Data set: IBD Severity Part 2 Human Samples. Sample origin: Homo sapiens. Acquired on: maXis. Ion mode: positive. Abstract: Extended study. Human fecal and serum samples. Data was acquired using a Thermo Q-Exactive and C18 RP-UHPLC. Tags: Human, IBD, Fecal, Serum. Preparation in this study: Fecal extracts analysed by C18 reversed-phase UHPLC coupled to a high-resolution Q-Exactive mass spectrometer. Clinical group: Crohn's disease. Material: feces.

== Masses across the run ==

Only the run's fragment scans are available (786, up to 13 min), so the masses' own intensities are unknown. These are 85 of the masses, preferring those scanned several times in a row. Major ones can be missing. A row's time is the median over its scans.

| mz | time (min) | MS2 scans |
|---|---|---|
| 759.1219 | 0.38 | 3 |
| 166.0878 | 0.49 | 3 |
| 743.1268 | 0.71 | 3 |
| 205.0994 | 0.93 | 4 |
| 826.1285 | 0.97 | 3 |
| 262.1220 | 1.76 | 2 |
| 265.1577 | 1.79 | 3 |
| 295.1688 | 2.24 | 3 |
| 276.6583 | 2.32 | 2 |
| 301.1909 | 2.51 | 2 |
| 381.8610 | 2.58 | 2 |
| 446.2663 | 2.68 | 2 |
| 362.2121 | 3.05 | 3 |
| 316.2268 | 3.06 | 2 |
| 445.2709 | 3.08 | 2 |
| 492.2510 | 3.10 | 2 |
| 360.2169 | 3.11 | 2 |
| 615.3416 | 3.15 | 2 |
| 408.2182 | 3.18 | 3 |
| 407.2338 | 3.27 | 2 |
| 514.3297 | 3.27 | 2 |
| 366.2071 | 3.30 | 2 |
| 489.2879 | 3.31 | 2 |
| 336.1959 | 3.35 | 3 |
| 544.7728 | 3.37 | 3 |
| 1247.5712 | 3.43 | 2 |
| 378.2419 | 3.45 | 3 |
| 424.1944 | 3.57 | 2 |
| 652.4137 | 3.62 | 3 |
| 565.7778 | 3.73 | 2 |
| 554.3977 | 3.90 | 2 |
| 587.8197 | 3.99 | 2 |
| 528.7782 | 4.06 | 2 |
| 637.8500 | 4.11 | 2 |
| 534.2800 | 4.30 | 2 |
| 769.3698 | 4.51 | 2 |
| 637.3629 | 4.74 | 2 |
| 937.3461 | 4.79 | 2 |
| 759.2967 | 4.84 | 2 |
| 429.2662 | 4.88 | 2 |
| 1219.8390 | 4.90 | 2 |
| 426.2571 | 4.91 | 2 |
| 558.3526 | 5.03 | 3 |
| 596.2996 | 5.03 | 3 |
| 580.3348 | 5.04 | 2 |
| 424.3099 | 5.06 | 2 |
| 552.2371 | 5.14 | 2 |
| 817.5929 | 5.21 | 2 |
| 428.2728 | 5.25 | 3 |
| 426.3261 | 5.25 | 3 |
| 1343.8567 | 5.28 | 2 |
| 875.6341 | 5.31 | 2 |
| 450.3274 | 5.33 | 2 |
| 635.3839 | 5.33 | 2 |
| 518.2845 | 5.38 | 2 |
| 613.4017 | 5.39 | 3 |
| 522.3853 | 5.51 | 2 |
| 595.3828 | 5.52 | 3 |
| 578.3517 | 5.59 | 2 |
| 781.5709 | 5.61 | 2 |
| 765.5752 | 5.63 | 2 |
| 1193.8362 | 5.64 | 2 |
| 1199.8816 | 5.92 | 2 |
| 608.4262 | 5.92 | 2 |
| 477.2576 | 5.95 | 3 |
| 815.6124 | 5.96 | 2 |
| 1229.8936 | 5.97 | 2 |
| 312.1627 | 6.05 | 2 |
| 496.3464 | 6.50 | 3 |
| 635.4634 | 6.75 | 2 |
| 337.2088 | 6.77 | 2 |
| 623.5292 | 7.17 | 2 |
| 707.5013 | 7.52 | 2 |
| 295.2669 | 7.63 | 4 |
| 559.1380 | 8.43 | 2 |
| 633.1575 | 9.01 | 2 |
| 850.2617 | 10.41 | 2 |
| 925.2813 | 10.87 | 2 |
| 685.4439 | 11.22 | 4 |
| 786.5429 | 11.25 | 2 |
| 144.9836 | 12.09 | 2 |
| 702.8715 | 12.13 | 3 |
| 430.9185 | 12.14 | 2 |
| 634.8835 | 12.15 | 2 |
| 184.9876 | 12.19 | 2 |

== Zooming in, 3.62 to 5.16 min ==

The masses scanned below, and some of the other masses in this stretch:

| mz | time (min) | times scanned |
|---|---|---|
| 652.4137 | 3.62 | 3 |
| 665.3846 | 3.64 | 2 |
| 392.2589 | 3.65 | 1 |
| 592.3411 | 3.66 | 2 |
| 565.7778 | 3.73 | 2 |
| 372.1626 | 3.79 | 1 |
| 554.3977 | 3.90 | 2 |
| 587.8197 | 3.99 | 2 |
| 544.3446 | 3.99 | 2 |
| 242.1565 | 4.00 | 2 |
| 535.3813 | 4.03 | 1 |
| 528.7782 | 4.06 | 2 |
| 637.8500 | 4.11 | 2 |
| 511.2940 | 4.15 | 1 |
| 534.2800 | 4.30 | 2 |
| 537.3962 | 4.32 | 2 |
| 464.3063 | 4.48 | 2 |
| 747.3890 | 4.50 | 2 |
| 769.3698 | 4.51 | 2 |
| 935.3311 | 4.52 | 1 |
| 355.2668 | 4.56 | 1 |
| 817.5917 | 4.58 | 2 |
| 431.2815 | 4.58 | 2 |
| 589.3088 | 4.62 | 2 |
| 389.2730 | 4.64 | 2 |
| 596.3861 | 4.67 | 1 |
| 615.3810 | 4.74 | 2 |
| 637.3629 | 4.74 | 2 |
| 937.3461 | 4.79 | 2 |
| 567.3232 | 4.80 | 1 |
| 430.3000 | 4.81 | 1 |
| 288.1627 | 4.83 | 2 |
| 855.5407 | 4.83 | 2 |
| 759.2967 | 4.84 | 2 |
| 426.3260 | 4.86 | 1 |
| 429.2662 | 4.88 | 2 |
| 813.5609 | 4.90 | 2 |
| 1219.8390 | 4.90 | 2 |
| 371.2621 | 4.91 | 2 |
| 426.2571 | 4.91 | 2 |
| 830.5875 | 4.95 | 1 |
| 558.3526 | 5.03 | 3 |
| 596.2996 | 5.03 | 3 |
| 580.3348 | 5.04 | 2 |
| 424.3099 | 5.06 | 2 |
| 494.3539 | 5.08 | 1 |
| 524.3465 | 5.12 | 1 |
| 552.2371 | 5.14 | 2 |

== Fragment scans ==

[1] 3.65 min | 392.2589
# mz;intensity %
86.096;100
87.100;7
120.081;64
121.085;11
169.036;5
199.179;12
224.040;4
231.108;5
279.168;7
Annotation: Best ion formula, uncertain: C21H34N3O4+. A better scan would help confirm this. Estimated probability 0.62.
Annotated peaks: m/z 279.168 C15H23N2O3+; m/z 199.179 C11H23N2O+; m/z 120.081 C8H10N+; m/z 86.096 C5H12N+

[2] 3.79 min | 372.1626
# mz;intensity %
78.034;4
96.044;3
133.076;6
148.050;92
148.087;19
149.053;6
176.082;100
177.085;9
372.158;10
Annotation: Tentatively Trazodone, O=c1n(CCCN2CCN(c3cccc(Cl)c3)CC2)nc2ccccn12 (C19H22ClN5O, [M+H]+). Estimated probability 0.56.
Structure candidates for C19H22ClN5O [M+H]+, most likely first: Trazodone, O=c1n(CCCN2CCN(c3cccc(Cl)c3)CC2)nc2ccccn12: 0.56; O=c1n(CCCN2CCN(c3ccc(Cl)cc3)CC2)nc2ccccn12: 0.09; O=c1n(CCCN2CCN(c3ccccc3Cl)CC2)nc2ccccn12: 0.04; other: 0.31

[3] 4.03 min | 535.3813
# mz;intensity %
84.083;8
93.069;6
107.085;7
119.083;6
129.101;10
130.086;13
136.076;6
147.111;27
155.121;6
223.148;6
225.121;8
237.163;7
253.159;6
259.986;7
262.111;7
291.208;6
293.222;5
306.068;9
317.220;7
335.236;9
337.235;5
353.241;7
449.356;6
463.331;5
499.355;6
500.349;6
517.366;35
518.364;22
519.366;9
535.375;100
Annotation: C30H51N2O6+; most likely C30H50N2O6 as [M+H]+. No structure assigned. Estimated probability 0.72. Class: Steroids and steroid derivatives. A better scan would help confirm this.
Structure candidates for C30H50N2O6 [M+H]+, most likely first: CC(CCC(=O)NC(CCCCN)C(=O)O)C1CCC2C3C(=O)C(O)C4CC(O)CCC4(C)C3CCC12C (in silico): 0.08; CC(CCC(=O)NC(CCCCN)C(=O)O)C1CCC2C3C(O)CC4CC(O)CCC4(C)C3CC(=O)C12C (in silico): 0.04; other: 0.88
Annotated peaks: m/z 535.375 C30H51N2O6+ precursor; m/z 517.366 C30H49N2O5+ loss of H2O; m/z 499.355 C30H47N2O4+ loss of 2 H2O; m/z 463.331 C30H43N2O2+; m/z 353.241 C19H33N2O4+; m/z 317.220 C19H29N2O2+; m/z 253.159 C18H21O+; m/z 237.163 C18H21+; m/z 225.121 C11H17N2O3+; m/z 223.148 C17H19+; m/z 147.111 C6H15N2O2+; m/z 136.076 C8H10NO+; m/z 130.086 C6H12NO2+; m/z 129.101 C6H13N2O+; m/z 119.083 C4H11N2O2+; m/z 107.085 C8H11+; m/z 93.069 C7H9+

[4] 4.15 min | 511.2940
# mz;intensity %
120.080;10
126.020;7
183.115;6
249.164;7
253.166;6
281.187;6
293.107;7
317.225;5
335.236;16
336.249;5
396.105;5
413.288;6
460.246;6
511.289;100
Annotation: Best ion formula, uncertain: C26H40N4NaO5+. Another ion of the same compound would help confirm this. Estimated probability 0.66.
Annotated peaks: m/z 511.289 C26H40N4NaO5+ precursor; m/z 293.107 C12H18N2NaO5+; m/z 120.080 C8H10N+

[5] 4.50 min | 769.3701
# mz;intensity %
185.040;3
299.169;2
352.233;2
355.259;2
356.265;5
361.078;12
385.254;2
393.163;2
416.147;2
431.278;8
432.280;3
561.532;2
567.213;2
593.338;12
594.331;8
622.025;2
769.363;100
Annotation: C36H58NaO16+; most likely C36H58O16 as [M+Na]+. No structure assigned. Estimated probability 0.81. Class: Steroids and steroid derivatives. A better scan would help confirm this.
Annotated peaks: m/z 769.363 C36H58NaO16+ precursor; m/z 299.169 C12H27O8+

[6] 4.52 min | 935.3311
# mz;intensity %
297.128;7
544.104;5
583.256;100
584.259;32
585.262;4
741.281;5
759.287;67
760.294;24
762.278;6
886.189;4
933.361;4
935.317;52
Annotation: Best ion formula, uncertain: C45H51N4O18+. Estimated probability 0.54.

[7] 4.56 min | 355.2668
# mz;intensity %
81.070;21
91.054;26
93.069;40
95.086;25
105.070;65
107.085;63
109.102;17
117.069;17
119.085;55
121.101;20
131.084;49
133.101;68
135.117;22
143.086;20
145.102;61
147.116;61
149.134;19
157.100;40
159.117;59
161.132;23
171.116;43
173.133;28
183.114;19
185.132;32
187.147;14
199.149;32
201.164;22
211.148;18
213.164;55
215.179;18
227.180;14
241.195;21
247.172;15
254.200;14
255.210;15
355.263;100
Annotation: C24H35O2+; most likely C24H38O4 as [M+H-2H2O]+. No structure assigned. Estimated probability 0.78. Class: Steroids and steroid derivatives.
Annotated peaks: m/z 355.263 C24H35O2+ precursor; m/z 255.210 C19H27+; m/z 241.195 C18H25+; m/z 227.180 C17H23+; m/z 215.179 C16H23+; m/z 213.164 C16H21+; m/z 211.148 C16H19+; m/z 201.164 C15H21+; m/z 199.149 C15H19+; m/z 187.147 C14H19+; m/z 185.132 C14H17+; m/z 183.114 C14H15+; m/z 173.133 C13H17+; m/z 171.116 C13H15+; m/z 161.132 C12H17+; m/z 159.117 C12H15+; m/z 157.100 C12H13+; m/z 147.116 C11H15+; m/z 145.102 C11H13+; m/z 143.086 C11H11+; m/z 135.117 C10H15+; m/z 133.101 C10H13+; m/z 131.084 C10H11+; m/z 121.101 C9H13+; m/z 119.085 C9H11+; m/z 117.069 C9H9+; m/z 109.102 C8H13+; m/z 107.085 C8H11+; m/z 105.070 C8H9+; m/z 95.086 C7H11+; m/z 93.069 C7H9+; m/z 91.054 C7H7+; m/z 81.070 C6H9+

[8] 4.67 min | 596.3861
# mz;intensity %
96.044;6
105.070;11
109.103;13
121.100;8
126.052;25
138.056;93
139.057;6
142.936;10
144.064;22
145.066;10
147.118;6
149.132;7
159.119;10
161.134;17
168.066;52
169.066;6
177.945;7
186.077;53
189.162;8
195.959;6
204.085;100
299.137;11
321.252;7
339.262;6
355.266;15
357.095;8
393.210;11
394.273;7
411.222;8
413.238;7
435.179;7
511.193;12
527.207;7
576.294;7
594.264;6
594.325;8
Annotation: Tentatively CC(=O)NC1C(OC2CC3C4CCC(C(C)CCC(=O)O)C4(C)CCC3C3(C)CCC(O)CC23)OC(CO)C(O)C1O or a related isomer (C32H53NO9, [M+H]+). Estimated probability 0.51. Class: Steroids and steroid derivatives. A better scan would help confirm this.
Structure candidates for C32H53NO9 [M+H]+, most likely first: CC(=O)NC1C(OC2CC3C4CCC(C(C)CCC(=O)O)C4(C)CCC3C3(C)CCC(O)CC23)OC(CO)C(O)C1O: 0.09; CC(=O)NC1C(OC2CCC3(C)C(C2)CC(O)C2C3CCC3(C)C(C(C)CCC(=O)O)CCC23)OC(CO)C(O)C1O: 0.07; CC(=O)NC1C(OC2CC3CC(O)CCC3(C)C3CCC4(C)C(C(C)CCC(=O)O)CCC4C23)OC(CO)C(O)C1O: 0.04; CC(=O)NC1C(OC2CCC3(C)C(CCC4C3CC(O)C3(C)C(C(C)CCC(=O)O)CCC43)C2)OC(CO)C(O)C1O: 0.04; CC(=O)NC1C(OC2CCC3(C)C(C2)C(O)CC2C4CCC(C(C)CCC(=O)O)C4(C)CCC23)OC(CO)C(O)C1O: 0.03; other: 0.73
Annotated peaks: m/z 393.210 C18H33O9+; m/z 339.262 C24H35O+; m/z 204.085 C8H14NO5+; m/z 189.162 C14H21+; m/z 186.077 C8H12NO4+; m/z 168.066 C8H10NO3+; m/z 149.132 C11H17+; m/z 147.118 C11H15+; m/z 144.064 C6H10NO3+; m/z 138.056 C7H8NO2+; m/z 121.100 C9H13+; m/z 105.070 C8H9+; m/z 96.044 C5H6NO+

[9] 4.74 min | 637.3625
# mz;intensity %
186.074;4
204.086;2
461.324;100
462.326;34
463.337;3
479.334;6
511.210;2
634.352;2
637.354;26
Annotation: C32H54NaO11+; most likely C32H54O11 as [M+Na]+. No structure assigned. Estimated probability 0.87. Class: Steroids and steroid derivatives. Another ion of the same compound would help confirm this.

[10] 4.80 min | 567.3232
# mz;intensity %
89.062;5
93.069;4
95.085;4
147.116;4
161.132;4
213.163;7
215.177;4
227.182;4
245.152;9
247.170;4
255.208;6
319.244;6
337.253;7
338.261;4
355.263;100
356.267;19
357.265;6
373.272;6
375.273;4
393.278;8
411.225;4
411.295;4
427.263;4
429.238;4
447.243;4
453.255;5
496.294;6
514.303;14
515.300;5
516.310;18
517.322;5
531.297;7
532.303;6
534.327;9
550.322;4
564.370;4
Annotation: Best ion formula, uncertain: C30H47O10+. Another ion of the same compound would help confirm this. Estimated probability 0.82.
Annotated peaks: m/z 531.297 C30H43O8+ loss of 2 H2O; m/z 373.272 C24H37O3+; m/z 355.263 C24H35O2+; m/z 319.244 C17H35O5+; m/z 255.208 C19H27+; m/z 245.152 C16H21O2+; m/z 213.163 C16H21+; m/z 161.132 C12H17+; m/z 95.085 C7H11+

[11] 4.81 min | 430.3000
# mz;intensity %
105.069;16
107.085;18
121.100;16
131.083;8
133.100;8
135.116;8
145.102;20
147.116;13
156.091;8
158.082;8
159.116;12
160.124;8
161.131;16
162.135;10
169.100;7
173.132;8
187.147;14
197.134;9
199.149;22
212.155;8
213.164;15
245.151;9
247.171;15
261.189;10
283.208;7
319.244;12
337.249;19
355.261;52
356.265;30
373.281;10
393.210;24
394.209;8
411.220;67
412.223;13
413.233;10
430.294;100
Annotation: Ion formula C26H40NO4+; adduct and structure open. Estimated probability 0.92. Class: Steroids and steroid derivatives. A better scan would help confirm this.
Annotated peaks: m/z 430.294 C26H40NO4+ precursor; m/z 355.261 C24H35O2+ loss of C2H5NO2; m/z 337.249 C24H33O+ loss of C2H7NO3; m/z 247.171 C16H23O2+; m/z 245.151 C16H21O2+; m/z 213.164 C16H21+; m/z 199.149 C15H19+; m/z 187.147 C14H19+; m/z 173.132 C13H17+; m/z 169.100 C13H13+; m/z 161.131 C12H17+; m/z 159.116 C12H15+; m/z 158.082 C7H12NO3+; m/z 147.116 C11H15+; m/z 145.102 C11H13+; m/z 135.116 C10H15+; m/z 133.100 C10H13+; m/z 131.083 C10H11+; m/z 121.100 C9H13+; m/z 107.085 C8H11+; m/z 105.069 C8H9+

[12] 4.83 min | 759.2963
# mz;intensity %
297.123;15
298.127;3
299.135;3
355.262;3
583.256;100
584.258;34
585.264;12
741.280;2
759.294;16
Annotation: C39H43N4O12+; most likely C39H42N4O12 as [M+H]+. No structure assigned. A better scan would help confirm this. Estimated probability 0.79.

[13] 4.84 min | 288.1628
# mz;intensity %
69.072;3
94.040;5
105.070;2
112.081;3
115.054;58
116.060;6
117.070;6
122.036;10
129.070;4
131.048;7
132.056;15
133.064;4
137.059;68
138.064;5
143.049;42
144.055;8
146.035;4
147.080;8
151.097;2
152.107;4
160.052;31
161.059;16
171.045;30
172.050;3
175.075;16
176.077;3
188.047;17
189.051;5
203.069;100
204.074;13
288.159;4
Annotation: Best ion formula, uncertain: C17H22NO3+. Estimated probability 0.78.
Annotated peaks: m/z 288.159 C17H22NO3+ precursor; m/z 203.069 C12H11O3+ loss of C5H11N; m/z 175.075 C11H11O2+; m/z 171.045 C11H7O2+; m/z 161.059 C10H9O2+; m/z 152.107 C9H14NO+; m/z 147.080 C10H11O+; m/z 143.049 C10H7O+; m/z 137.059 C8H9O2+; m/z 131.048 C9H7O+; m/z 117.070 C9H9+; m/z 115.054 C9H7+

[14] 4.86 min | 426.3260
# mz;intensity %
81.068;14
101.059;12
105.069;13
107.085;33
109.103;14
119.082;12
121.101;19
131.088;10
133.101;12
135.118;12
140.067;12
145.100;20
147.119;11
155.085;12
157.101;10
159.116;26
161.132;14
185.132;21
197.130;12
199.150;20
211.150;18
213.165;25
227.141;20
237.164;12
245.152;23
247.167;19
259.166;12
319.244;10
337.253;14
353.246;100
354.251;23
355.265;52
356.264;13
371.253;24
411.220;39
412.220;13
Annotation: Ion formula C24H44NO5+; adduct and structure open.

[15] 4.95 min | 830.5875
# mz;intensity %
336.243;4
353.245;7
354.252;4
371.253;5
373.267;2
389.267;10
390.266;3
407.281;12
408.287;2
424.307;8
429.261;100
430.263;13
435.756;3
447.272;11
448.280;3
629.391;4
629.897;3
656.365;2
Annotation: Best ion formula, uncertain: C48H80NO10+. Another ion of the same compound would help confirm this. Estimated probability 0.51.
Annotated peaks: m/z 447.272 C26H39O6+; m/z 429.261 C26H37O5+; m/z 424.307 C24H42NO5+; m/z 389.267 C24H37O4+; m/z 371.253 C24H35O3+; m/z 353.245 C24H33O2+

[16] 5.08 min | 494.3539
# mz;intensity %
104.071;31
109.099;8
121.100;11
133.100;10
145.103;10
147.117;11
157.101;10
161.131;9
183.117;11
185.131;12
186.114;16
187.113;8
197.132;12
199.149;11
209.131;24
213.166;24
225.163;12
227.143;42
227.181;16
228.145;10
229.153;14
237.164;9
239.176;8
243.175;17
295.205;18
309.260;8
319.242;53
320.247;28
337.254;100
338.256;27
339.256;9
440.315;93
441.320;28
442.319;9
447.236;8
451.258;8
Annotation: Tentatively CCOC(=O)CNC(=O)CCC(C)C1CCC2C3C(O)CC4CC(O)CCC4(C)C3CC(O)C12C or a related isomer (C28H47NO6, [M+H]+). Estimated probability 0.52. Class: Steroids and steroid derivatives.
Structure candidates for C28H47NO6 [M+H]+, most likely first: CCOC(=O)CNC(=O)CCC(C)C1CCC2C3C(O)CC4CC(O)CCC4(C)C3CC(O)C12C: 0.31; other: 0.69
Annotated peaks: m/z 440.315 C28H42NO3+ loss of 3 H2O; m/z 337.254 C17H37O6+; m/z 243.175 C17H23O+; m/z 239.176 C18H23+; m/z 237.164 C18H21+; m/z 227.181 C17H23+; m/z 227.143 C16H19O+; m/z 225.163 C17H21+; m/z 209.131 C16H17+; m/z 199.149 C15H19+; m/z 197.132 C15H17+; m/z 187.113 C13H15O+; m/z 185.131 C14H17+; m/z 183.117 C14H15+; m/z 161.131 C12H17+; m/z 157.101 C12H13+; m/z 147.117 C11H15+; m/z 133.100 C10H13+; m/z 121.100 C9H13+; m/z 109.099 C8H13+; m/z 104.071 C4H10NO2+

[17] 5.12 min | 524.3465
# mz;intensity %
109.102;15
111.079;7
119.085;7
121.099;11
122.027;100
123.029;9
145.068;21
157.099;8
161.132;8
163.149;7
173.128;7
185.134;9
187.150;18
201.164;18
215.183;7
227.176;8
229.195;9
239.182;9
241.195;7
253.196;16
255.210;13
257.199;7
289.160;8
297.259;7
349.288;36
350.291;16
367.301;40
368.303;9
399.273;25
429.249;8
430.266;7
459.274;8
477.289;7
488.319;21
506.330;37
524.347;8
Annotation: C29H50NO5S+; most likely C29H49NO5S as [M+H]+. No structure assigned. Estimated probability 0.79. Class: Steroids and steroid derivatives.
Annotated peaks: m/z 506.330 C29H48NO4S+ loss of H2O; m/z 488.319 C29H46NO3S+ loss of 2 H2O; m/z 429.249 C26H37O3S+; m/z 399.273 C26H39OS+; m/z 289.160 C18H25OS+; m/z 239.182 C15H27S+; m/z 227.176 C17H23+; m/z 215.183 C13H27S+; m/z 187.150 C11H23S+; m/z 185.134 C11H21S+; m/z 161.132 C12H17+; m/z 157.099 C12H13+; m/z 145.068 C7H13OS+; m/z 122.027 C3H8NO2S+; m/z 119.085 C9H11+; m/z 111.079 C7H11O+; m/z 109.102 C8H13+

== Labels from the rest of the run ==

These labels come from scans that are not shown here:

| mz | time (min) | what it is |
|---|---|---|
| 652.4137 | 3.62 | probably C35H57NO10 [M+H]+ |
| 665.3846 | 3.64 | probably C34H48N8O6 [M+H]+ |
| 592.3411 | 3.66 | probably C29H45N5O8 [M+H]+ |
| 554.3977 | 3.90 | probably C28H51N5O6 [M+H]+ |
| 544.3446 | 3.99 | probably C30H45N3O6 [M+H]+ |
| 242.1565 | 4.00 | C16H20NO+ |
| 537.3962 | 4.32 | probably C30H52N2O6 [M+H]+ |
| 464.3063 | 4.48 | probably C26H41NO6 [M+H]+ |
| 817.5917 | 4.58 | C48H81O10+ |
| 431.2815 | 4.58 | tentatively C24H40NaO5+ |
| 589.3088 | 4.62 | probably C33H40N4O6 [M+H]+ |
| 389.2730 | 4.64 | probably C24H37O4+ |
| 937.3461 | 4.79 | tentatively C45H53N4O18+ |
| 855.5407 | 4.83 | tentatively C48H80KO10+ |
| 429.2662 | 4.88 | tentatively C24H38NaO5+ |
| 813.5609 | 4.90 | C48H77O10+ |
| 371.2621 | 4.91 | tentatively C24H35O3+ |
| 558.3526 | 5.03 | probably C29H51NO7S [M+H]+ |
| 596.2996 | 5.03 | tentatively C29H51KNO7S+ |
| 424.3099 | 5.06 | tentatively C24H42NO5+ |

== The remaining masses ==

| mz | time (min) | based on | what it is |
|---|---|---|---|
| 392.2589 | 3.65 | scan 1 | tentatively C21H34N3O4+ |
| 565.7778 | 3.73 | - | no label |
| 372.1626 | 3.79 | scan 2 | tentatively Trazodone, C19H22ClN5O [M+H]+ |
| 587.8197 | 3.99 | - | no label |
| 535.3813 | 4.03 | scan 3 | probably C30H50N2O6 [M+H]+ |
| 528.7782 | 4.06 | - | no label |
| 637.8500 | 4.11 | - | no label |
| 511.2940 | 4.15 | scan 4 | tentatively C26H40N4NaO5+ |
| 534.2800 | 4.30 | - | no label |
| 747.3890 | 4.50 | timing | probably [M+H]+ of the molecule that gives 769.3698 (C36H58O16) |
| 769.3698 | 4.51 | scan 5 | probably C36H58O16 [M+Na]+ |
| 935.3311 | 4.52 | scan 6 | tentatively C45H51N4O18+ |
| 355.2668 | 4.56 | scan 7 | probably C24H38O4 [M+H-2H2O]+ |
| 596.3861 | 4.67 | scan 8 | tentatively CC(=O)NC1C(OC2CC3C4CCC(C(C)CCC(=O)O)C4(C)CCC3C3(C)CCC(O)CC23)OC(CO)C(O)C1O or an isomer, C32H53NO9 [M+H]+ |
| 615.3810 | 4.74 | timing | probably [M+H]+ of the molecule that gives 637.3629 (C32H54O11) |
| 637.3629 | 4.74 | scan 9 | probably C32H54O11 [M+Na]+ |
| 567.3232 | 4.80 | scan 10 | tentatively C30H47O10+ |
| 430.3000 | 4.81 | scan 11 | probably C26H40NO4+ |
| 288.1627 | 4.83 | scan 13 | tentatively C17H22NO3+ |
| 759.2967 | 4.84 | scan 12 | probably C39H42N4O12 [M+H]+ |
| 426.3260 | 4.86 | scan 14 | probably C24H44NO5+ |
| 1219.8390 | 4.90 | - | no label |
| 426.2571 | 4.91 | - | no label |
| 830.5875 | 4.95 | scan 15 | tentatively C48H80NO10+ |
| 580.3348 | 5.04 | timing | probably [M+Na]+ of the molecule that gives 558.3526 (C29H51NO7S) |
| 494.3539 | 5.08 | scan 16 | tentatively CCOC(=O)CNC(=O)CCC(C)C1CCC2C3C(O)CC4CC(O)CCC4(C)C3CC(O)C12C or an isomer, C28H47NO6 [M+H]+ |
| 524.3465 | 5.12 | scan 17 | probably C29H49NO5S [M+H]+ |
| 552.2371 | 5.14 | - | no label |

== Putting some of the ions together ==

- At 4.51 min, 2 masses probably come from one molecule, C36H58O16: 769.3698 [M+Na]+ and 747.3890 [M+H]+.
- At 4.74 min, 2 masses probably come from one molecule, C32H54O11: 637.3629 [M+Na]+ and 615.3810 [M+H]+.
- At 5.03 min, 2 masses probably come from one molecule, C29H51NO7S: 558.3526 [M+H]+ and 580.3348 [M+Na]+.